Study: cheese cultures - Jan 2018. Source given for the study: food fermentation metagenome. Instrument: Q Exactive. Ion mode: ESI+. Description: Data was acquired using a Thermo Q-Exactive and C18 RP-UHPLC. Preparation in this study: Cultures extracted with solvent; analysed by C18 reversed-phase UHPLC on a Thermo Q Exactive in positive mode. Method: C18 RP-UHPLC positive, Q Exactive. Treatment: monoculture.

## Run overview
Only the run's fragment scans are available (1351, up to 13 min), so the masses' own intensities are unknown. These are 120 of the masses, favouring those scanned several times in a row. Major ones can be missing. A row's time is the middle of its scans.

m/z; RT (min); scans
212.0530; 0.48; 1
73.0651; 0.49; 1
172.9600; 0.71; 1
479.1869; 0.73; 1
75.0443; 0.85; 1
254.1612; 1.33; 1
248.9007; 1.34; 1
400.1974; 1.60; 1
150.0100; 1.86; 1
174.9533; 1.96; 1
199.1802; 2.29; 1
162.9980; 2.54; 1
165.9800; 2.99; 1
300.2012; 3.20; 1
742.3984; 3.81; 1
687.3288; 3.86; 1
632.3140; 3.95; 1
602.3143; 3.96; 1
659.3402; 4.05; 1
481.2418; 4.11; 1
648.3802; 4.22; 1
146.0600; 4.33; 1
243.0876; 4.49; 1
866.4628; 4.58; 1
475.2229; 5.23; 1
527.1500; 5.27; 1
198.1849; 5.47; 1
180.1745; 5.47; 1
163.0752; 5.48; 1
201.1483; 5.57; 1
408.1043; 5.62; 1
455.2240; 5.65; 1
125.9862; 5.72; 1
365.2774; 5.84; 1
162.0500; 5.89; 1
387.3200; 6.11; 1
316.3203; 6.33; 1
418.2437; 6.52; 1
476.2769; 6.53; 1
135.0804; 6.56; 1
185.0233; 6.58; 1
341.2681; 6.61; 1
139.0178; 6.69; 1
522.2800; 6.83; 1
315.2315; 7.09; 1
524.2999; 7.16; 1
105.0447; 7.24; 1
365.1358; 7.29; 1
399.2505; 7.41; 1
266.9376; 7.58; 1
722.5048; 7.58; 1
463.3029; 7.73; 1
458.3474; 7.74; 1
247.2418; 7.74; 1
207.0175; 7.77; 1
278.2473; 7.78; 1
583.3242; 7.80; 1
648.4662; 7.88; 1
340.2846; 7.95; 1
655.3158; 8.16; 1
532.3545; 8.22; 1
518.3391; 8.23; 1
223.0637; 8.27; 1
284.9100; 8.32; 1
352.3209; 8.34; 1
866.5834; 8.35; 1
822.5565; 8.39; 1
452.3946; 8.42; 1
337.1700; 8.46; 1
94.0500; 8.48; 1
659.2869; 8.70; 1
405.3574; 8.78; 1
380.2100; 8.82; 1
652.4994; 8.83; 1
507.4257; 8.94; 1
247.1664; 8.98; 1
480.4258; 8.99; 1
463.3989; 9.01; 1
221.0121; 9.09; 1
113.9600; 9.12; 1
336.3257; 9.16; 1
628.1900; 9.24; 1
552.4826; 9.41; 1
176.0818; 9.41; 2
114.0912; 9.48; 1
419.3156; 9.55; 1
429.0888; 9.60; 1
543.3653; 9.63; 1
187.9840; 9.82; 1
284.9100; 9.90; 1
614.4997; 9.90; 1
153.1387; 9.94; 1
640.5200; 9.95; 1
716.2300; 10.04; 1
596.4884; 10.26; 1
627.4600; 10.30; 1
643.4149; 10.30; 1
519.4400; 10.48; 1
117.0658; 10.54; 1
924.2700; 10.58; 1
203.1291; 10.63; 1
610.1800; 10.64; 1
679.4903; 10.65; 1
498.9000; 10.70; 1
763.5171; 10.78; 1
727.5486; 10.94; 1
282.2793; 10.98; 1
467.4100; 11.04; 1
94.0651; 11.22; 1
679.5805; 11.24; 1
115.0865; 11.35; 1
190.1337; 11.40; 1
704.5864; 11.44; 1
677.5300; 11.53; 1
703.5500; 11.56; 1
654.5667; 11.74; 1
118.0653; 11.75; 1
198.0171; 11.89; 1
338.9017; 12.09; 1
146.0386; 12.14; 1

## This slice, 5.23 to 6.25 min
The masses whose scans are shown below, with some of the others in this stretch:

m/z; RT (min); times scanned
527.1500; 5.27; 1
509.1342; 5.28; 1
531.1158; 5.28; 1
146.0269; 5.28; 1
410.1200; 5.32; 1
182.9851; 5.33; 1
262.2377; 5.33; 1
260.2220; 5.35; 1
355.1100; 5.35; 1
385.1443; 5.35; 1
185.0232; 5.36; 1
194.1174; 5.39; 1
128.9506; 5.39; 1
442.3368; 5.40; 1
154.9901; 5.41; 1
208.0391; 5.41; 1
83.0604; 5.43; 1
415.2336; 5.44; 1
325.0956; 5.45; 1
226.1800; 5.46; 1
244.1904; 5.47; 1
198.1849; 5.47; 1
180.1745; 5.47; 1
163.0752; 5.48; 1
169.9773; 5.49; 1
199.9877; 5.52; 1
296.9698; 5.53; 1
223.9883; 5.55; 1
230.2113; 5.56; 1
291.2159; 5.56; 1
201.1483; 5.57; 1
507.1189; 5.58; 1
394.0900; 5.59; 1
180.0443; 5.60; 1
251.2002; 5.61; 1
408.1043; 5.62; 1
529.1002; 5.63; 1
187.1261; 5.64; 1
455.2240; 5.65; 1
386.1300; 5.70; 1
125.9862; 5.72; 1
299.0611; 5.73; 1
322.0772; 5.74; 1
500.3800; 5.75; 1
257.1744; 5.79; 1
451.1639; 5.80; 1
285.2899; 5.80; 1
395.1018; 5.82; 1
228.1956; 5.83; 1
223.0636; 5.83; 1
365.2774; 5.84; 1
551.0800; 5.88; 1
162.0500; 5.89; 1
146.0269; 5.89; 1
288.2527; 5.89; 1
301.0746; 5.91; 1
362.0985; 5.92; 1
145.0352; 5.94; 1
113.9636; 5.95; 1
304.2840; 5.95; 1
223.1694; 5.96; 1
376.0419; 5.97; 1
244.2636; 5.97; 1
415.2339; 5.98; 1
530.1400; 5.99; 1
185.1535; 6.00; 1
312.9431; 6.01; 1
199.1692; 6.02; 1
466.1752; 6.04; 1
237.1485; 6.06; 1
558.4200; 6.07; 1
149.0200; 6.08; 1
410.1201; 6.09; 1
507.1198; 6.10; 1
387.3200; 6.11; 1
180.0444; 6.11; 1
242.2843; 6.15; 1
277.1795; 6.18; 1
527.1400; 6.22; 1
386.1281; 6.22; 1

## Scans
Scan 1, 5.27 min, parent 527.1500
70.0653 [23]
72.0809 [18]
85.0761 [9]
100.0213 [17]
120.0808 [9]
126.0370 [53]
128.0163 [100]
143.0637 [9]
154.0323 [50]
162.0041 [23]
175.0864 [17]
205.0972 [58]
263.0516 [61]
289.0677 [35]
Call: By mass alone: 120.0808 C8H10N+, 85.0761 C4H9N2+, 72.0809 C4H10N+, 70.0653 C4H8N+. Commonly read as 70.0653 (proline immonium), though other structures fit. Formula: undetermined. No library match.

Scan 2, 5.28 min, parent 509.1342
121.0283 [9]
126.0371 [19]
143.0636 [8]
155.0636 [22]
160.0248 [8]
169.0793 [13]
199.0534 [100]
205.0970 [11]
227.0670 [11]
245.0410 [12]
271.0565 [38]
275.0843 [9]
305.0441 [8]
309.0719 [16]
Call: C22H29N4O4S3+; most likely C22H28N4O4S3 as [M+H]+. No structure assigned. Estimated probability 0.78.
Peaks: 121.0283 C7H5O2+ | 126.0371 C6H8NS+ | 143.0636 C6H11N2S+ | 155.0636 C7H11N2S+ | 160.0248 C6H10NS2+ | 169.0793 C8H13N2S+ | 205.0970 C11H13N2O2+ | 227.0670 C10H15N2S2+ | 309.0719 C14H17N2O2S2+

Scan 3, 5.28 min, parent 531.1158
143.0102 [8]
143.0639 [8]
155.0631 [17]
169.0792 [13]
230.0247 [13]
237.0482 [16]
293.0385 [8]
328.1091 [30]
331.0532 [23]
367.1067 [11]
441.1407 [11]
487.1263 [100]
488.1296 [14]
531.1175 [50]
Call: Elutes with scan 2, and together they fit one molecule, C22H28N4O4S3, as [M+H]+ there and [M+Na]+ here. So this ion is probably C22H28N4NaO4S3+.
Peaks: 143.0102 C7H4NaO2+ | 143.0639 C6H11N2S+ | 155.0631 C7H11N2S+ | 169.0792 C8H13N2S+ | 328.1091 C15H19N3NaO2S+ | 487.1263 C21H28N4NaO2S3+ (loss of CO2) | 531.1175 precursor

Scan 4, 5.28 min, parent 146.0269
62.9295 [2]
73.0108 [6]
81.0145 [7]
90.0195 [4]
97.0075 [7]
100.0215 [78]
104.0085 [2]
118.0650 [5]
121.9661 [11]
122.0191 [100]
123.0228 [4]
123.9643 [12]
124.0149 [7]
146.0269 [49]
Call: C5H8NO2S+; most likely C5H7NO2S as [M+H]+. No structure assigned.

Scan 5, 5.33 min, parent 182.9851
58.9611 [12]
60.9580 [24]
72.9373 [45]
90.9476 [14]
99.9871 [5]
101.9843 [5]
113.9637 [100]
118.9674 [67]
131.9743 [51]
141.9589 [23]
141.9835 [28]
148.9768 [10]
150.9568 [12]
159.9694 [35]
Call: Likely inorganic or metal-containing ion. Estimated probability 0.80.

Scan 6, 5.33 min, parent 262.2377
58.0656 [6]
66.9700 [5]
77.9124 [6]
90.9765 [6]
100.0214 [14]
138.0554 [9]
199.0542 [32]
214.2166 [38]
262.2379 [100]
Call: Ion formula C14H32NO3+; adduct and structure open. A better scan would help confirm this.

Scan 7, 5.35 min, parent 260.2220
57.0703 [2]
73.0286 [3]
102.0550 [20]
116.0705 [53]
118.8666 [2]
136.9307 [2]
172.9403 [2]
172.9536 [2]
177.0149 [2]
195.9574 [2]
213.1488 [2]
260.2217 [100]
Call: C14H30NO3+; most likely C14H29NO3 as [M+H]+. No structure assigned. Estimated probability 0.88.
Peaks: 57.0703 C4H9+ | 73.0286 C3H5O2+ | 102.0550 C4H8NO2+ | 116.0705 C5H10NO2+ | 260.2217 precursor

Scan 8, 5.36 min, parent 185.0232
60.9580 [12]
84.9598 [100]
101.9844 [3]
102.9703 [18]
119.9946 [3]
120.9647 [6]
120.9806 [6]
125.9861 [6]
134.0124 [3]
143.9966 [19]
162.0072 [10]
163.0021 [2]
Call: Likely calcium adduct ion: CaC5H9N2O3+. Estimated probability 0.93.

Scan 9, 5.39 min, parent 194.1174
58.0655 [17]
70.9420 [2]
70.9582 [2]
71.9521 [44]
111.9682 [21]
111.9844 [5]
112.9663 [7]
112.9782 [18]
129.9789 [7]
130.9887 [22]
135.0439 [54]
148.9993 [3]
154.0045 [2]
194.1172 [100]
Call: C11H16NO2+; most likely C11H16NO2 as [M]+. No structure assigned.

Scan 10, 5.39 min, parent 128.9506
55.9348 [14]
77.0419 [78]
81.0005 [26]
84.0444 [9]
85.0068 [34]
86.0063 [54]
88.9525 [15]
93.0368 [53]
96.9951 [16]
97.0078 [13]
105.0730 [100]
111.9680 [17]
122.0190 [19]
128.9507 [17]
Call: Tentative composition C2H3Cl2O2+. The call may need more than this one scan. Much of the strong signal is not assigned to this ion.

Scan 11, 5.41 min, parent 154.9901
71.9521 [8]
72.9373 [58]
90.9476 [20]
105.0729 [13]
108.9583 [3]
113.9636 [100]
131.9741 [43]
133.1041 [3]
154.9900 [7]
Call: Likely inorganic or metal-containing ion. Estimated probability 0.80.

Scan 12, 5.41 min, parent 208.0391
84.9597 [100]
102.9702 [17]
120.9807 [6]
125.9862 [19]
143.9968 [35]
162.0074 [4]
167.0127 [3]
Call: Likely calcium adduct ion: CaC7H10N3O2+. Estimated probability 0.80.

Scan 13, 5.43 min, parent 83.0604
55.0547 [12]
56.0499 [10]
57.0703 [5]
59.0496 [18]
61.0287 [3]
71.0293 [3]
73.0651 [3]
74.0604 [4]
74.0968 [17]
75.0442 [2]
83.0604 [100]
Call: Tentative composition C4H7N2+.

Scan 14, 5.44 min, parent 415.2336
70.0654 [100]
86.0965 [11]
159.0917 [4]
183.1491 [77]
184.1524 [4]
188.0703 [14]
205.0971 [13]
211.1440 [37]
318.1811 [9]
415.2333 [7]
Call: C22H31N4O4+; most likely C22H30N4O4 as [M+H]+. No structure assigned. Estimated probability 1.00.
Peaks: 70.0654 C4H8N+ | 86.0965 C5H12N+ | 159.0917 C10H11N2+ | 183.1491 C10H19N2O+ | 188.0703 C11H10NO2+ | 205.0971 C11H13N2O2+ | 211.1440 C11H19N2O2+ | 318.1811 C17H24N3O3+ (loss of C5H7NO) | 415.2333 precursor
Candidates for C22H30N4O4 [M+H]+, with the chance of each: CC(C)CC(NC(=O)C1CCCN1)C(=O)NC(Cc1c[nH]c2ccccc12)C(=O)O: 0.23 | CCC(C)C(NC(=O)C1CCCN1)C(=O)NC(Cc1c[nH]c2ccccc12)C(=O)O: 0.10 | not listed: 0.67

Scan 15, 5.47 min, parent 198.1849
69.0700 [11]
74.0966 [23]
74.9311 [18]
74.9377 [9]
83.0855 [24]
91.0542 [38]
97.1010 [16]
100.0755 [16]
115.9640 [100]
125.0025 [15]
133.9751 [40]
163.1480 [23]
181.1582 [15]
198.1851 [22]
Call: Ion formula C12H24NO+; adduct and structure open.

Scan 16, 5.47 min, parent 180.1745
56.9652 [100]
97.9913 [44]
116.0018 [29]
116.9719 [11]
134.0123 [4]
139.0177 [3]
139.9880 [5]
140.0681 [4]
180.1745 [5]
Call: Ion formula C12H22N+; adduct and structure open. May be an in-source fragment. Much of the strong signal is not assigned to this ion.

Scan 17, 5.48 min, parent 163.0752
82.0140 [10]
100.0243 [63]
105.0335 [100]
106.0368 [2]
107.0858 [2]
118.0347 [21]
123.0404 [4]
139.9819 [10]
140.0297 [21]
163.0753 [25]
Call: Ion formula C10H11O2+; adduct and structure open.

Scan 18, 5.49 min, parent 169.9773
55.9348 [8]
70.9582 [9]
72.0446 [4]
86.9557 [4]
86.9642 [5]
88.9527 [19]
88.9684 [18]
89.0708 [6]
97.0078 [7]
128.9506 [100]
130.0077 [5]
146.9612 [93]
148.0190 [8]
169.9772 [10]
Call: Likely inorganic or metal-containing ion. Estimated probability 0.80.

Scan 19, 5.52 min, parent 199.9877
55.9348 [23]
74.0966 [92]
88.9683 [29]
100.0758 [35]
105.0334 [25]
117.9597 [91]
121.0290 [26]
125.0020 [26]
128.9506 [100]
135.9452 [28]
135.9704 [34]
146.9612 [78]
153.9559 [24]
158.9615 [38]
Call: Likely inorganic or metal-containing ion. Estimated probability 0.80.

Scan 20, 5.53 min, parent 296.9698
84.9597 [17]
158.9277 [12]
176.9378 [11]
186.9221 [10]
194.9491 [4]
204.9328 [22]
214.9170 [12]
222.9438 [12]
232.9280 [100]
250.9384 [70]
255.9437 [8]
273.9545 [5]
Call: Likely inorganic or metal-containing ion. Estimated probability 0.80.

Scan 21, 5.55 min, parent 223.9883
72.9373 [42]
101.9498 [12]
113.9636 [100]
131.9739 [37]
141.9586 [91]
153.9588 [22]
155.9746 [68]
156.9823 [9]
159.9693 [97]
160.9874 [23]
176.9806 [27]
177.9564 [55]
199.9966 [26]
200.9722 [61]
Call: Likely inorganic or metal-containing ion. Estimated probability 0.80.

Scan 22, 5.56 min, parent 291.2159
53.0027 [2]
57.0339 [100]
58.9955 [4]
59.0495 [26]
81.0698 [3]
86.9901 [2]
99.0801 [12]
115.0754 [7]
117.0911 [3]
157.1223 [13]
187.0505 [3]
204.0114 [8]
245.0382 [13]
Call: Tentatively C=CCOCC(C)OCC(C)OCC(C)OCC(C)O or a related isomer (C15H30O5, [M+H]+). Estimated probability 0.51.
Peaks: 57.0339 C3H5O+ | 59.0495 C3H7O+ | 99.0801 C6H11O+ | 115.0754 C6H11O2+ | 157.1223 C9H17O2+
Candidates for C15H30O5 [M+H]+, with the chance of each: C=CCOCC(C)OCC(C)OCC(C)OCC(C)O: 0.40 | 2-[2-[2-(2-prop-2-enoxypropoxy)propoxy]propoxy]propan-1-ol, C=CCOC(C)COC(C)COC(C)COC(C)CO: 0.18 | not listed: 0.42

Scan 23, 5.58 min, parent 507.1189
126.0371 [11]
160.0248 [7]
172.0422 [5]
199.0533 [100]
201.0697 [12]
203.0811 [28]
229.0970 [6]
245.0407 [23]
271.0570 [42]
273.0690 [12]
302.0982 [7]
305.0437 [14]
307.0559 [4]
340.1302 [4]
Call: C22H27N4O4S3+; most likely C22H26N4O4S3 as [M+H]+. No structure assigned. Estimated probability 0.77.
Peaks: 126.0371 C6H8NS+ | 160.0248 C6H10NS2+ | 172.0422 C7H10NO2S+ | 203.0811 C11H11N2O2+

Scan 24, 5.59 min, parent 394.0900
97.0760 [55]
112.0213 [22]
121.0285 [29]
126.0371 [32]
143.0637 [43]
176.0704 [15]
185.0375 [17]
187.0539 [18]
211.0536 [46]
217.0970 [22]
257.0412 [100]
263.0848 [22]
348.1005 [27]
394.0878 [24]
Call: C17H20N3O4S2+; most likely C17H19N3O4S2 as [M+H]+. No structure assigned. Estimated probability 0.77.
Peaks: 97.0760 C5H9N2+ | 112.0213 C5H6NS+ | 121.0285 C7H5O2+ | 126.0371 C6H8NS+ | 143.0637 C6H11N2S+ | 176.0704 C10H10NO2+ | 185.0375 C7H9N2O2S+ | 217.0970 C12H13N2O2+ | 257.0412 C10H13N2O2S2+ | 263.0848 C13H15N2O2S+ | 348.1005 C16H18N3O4S+ (loss of CH2S) | 394.0878 precursor

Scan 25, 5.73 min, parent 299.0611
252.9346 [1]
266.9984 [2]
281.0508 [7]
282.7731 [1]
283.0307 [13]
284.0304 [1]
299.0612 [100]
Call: Likely metal adduct ion. Estimated probability 0.75.

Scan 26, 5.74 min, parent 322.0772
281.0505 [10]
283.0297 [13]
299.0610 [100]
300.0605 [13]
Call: Likely siloxane background ion. Estimated probability 0.95.

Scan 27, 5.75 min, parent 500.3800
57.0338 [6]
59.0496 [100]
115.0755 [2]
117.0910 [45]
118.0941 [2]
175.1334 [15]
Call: [M+NH4]+ of C24H50O9, probably PPG (8), CC(O)COC(C)COC(C)COC(C)COC(C)COC(C)COC(C)COC(C)CO. Estimated probability 0.72. Likely class: Organooxygen compounds.
Peaks: 57.0338 C3H5O+ | 59.0496 C3H7O+ | 117.0910 C6H13O2+ | 175.1334 C9H19O3+
Candidates for C24H50O9 [M+NH4]+, with the chance of each: PPG (8), CC(O)COC(C)COC(C)COC(C)COC(C)COC(C)COC(C)COC(C)CO: 0.72 | CC(O)COC(C)COC(C)COC(C)COCC(C)OCC(C)OCC(C)OCC(C)O: 0.06 | not listed: 0.22

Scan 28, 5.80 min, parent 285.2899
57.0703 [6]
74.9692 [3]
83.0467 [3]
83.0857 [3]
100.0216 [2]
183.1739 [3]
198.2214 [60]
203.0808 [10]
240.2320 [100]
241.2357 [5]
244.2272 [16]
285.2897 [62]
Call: C17H37N2O+; most likely C17H36N2O as [M+H]+. No structure assigned. Estimated probability 0.85.
Peaks: 57.0703 C4H9+ | 198.2214 C13H28N+ (loss of C4H9NO) | 240.2320 C15H30NO+ (loss of C2H7N) | 285.2897 precursor
Candidates for C17H36N2O [M+H]+, with the chance of each: N-[3-(Dimethylamino)propyl]dodecanamide, CCCCCCCCCCCC(=O)NCCCN(C)C: 0.11 | N-[3-(ethylamino)propyl]dodecanamide, CCCCCCCCCCCC(=O)NCCCNCC: 0.07 | N-[2-(dimethylamino)ethyl]tridecanamide, CCCCCCCCCCCCC(=O)NCCN(C)C: 0.05 | not listed: 0.77

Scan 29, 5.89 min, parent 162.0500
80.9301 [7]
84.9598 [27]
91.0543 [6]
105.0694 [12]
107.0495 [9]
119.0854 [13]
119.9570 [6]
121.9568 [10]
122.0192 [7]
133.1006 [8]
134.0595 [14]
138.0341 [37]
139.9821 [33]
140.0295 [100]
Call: By mass alone: 91.0543 C7H7+. Formula: undetermined. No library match.

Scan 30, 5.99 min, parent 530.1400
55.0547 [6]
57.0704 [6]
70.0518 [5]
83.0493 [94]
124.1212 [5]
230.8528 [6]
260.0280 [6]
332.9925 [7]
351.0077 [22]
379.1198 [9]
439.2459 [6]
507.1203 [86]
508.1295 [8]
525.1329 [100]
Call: By mass alone: 83.0493 C5H7O+, 57.0704 C4H9+, 55.0547 C4H7+. Formula: undetermined. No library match.

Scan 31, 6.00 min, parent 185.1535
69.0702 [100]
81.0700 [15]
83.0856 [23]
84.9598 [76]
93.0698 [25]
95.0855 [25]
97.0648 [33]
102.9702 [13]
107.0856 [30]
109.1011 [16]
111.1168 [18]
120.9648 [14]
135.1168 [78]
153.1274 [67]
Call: C11H21O2+; most likely C11H20O2 as [M+H]+. No structure assigned. Estimated probability 0.90.
Peaks: 69.0702 C5H9+ | 81.0700 C6H9+ | 83.0856 C6H11+ | 93.0698 C7H9+ | 95.0855 C7H11+ (loss of C4H10O2) | 97.0648 C6H9O+ (loss of C5H12O) | 107.0856 C8H11+ | 109.1011 C8H13+ (loss of C3H8O2) | 111.1168 C8H15+ (loss of C3H6O2) | 135.1168 C10H15+ | 153.1274 C10H17O+ (loss of CH4O)

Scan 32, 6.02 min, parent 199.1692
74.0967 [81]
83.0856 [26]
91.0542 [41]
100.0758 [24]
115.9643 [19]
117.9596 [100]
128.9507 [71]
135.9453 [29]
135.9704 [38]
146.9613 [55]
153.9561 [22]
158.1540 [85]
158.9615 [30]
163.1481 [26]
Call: C12H23O2+; most likely C12H22O2 as [M+H]+. No structure assigned. Much of the strong signal is not assigned to this ion.

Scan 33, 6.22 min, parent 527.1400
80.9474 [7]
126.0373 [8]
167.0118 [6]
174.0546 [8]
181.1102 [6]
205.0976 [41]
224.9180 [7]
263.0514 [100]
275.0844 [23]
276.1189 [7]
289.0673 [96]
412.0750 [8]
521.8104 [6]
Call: Formula: undetermined. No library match.

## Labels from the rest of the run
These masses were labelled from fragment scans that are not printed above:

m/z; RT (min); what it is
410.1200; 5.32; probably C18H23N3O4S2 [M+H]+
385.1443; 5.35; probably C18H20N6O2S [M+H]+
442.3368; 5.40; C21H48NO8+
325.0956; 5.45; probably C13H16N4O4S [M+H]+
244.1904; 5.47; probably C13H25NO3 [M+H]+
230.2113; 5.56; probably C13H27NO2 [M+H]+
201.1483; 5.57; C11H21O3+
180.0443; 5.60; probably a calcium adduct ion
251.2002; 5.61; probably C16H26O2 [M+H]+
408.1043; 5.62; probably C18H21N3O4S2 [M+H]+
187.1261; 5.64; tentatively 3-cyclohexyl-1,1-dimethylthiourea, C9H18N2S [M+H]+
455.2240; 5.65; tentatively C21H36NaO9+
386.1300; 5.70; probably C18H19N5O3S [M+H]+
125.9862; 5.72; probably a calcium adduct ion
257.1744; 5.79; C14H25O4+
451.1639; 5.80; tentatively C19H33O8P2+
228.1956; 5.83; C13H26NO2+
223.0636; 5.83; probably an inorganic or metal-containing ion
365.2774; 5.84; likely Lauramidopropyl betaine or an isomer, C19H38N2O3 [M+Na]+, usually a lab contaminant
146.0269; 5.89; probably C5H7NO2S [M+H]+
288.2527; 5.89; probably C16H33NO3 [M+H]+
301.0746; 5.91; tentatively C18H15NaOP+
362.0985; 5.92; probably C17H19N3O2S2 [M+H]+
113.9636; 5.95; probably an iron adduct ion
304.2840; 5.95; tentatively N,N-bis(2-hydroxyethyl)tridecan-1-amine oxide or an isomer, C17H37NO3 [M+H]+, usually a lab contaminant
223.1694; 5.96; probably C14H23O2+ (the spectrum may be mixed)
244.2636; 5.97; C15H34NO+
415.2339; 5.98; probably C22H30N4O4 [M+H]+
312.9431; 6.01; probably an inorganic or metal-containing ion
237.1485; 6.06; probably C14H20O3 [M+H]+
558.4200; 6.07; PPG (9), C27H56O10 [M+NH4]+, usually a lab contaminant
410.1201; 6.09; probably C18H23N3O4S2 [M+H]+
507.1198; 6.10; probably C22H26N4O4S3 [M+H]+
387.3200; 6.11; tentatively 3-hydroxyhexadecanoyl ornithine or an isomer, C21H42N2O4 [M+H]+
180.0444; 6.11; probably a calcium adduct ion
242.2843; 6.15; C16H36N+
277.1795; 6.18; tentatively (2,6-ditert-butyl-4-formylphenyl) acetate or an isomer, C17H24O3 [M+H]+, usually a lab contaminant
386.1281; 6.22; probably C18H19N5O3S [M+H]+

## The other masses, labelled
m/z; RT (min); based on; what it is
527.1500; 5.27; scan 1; unlabelled
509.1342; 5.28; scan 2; probably C22H28N4O4S3 [M+H]+
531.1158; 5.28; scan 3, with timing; probably [M+Na]+ of the molecule that gives 509.1342 (C22H28N4O4S3)
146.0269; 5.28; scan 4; probably C5H7NO2S [M+H]+
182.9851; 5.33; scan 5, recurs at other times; probably an inorganic or metal-containing ion (perhaps background, or a peak's tail)
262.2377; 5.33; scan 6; probably C14H32NO3+
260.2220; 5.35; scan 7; probably C14H29NO3 [M+H]+
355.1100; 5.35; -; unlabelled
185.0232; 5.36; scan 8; probably a calcium adduct ion
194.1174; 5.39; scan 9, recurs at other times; probably C11H16NO2 [M]+ (perhaps background, or a peak's tail)
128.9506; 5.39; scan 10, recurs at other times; tentatively C2H3Cl2O2+ (the spectrum may be mixed) (perhaps background, or a peak's tail)
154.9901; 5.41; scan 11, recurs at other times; probably an inorganic or metal-containing ion (perhaps background, or a peak's tail)
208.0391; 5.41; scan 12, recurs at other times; probably a calcium adduct ion (perhaps background, or a peak's tail)
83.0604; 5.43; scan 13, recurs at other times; tentatively C4H7N2+ (perhaps background, or a peak's tail)
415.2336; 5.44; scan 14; probably C22H30N4O4 [M+H]+
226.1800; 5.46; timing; probably [M+H-H2O]+ of the molecule that gives 244.1904 (C13H25NO3)
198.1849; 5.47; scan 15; probably C12H24NO+
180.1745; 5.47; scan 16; probably C12H22N+ (the spectrum may be mixed)
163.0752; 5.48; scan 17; probably C10H11O2+
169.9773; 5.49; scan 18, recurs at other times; probably an inorganic or metal-containing ion (perhaps background, or a peak's tail)
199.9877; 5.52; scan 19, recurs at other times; probably an inorganic or metal-containing ion (perhaps background, or a peak's tail)
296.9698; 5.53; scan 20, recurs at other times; probably an inorganic or metal-containing ion (perhaps background, or a peak's tail)
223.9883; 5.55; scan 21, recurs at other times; probably an inorganic or metal-containing ion (perhaps background, or a peak's tail)
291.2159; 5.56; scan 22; tentatively C=CCOCC(C)OCC(C)OCC(C)OCC(C)O or an isomer, C15H30O5 [M+H]+, usually a lab contaminant
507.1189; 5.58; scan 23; probably C22H26N4O4S3 [M+H]+
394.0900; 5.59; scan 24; probably C17H19N3O4S2 [M+H]+
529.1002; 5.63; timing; probably [M+Na]+ of the molecule that gives 507.1189 (C22H26N4O4S3)
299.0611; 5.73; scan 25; probably a metal adduct ion
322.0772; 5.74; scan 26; probably a siloxane background ion
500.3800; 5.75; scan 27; likely PPG (8), C24H50O9 [M+NH4]+, usually a lab contaminant
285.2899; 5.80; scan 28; probably C17H36N2O [M+H]+
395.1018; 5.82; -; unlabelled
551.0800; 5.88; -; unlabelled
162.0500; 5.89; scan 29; unlabelled
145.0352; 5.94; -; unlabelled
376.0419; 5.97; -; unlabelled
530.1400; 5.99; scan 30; unlabelled
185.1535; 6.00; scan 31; probably C11H20O2 [M+H]+
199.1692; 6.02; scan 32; probably C12H22O2 [M+H]+ (the spectrum may be mixed)
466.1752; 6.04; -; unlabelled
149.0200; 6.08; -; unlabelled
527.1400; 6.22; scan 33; unlabelled

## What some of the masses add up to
- At 5.28 min, 2 masses probably come from one molecule, C22H28N4O4S3: 509.1342 [M+H]+ and 531.1158 [M+Na]+.
- At 5.47 min, 2 masses probably come from one molecule, C13H25NO3: 244.1904 [M+H]+ and 226.1800 [M+H-H2O]+.
- At 5.58 min, 2 masses probably come from one molecule, C22H26N4O4S3: 507.1189 [M+H]+ and 529.1002 [M+Na]+.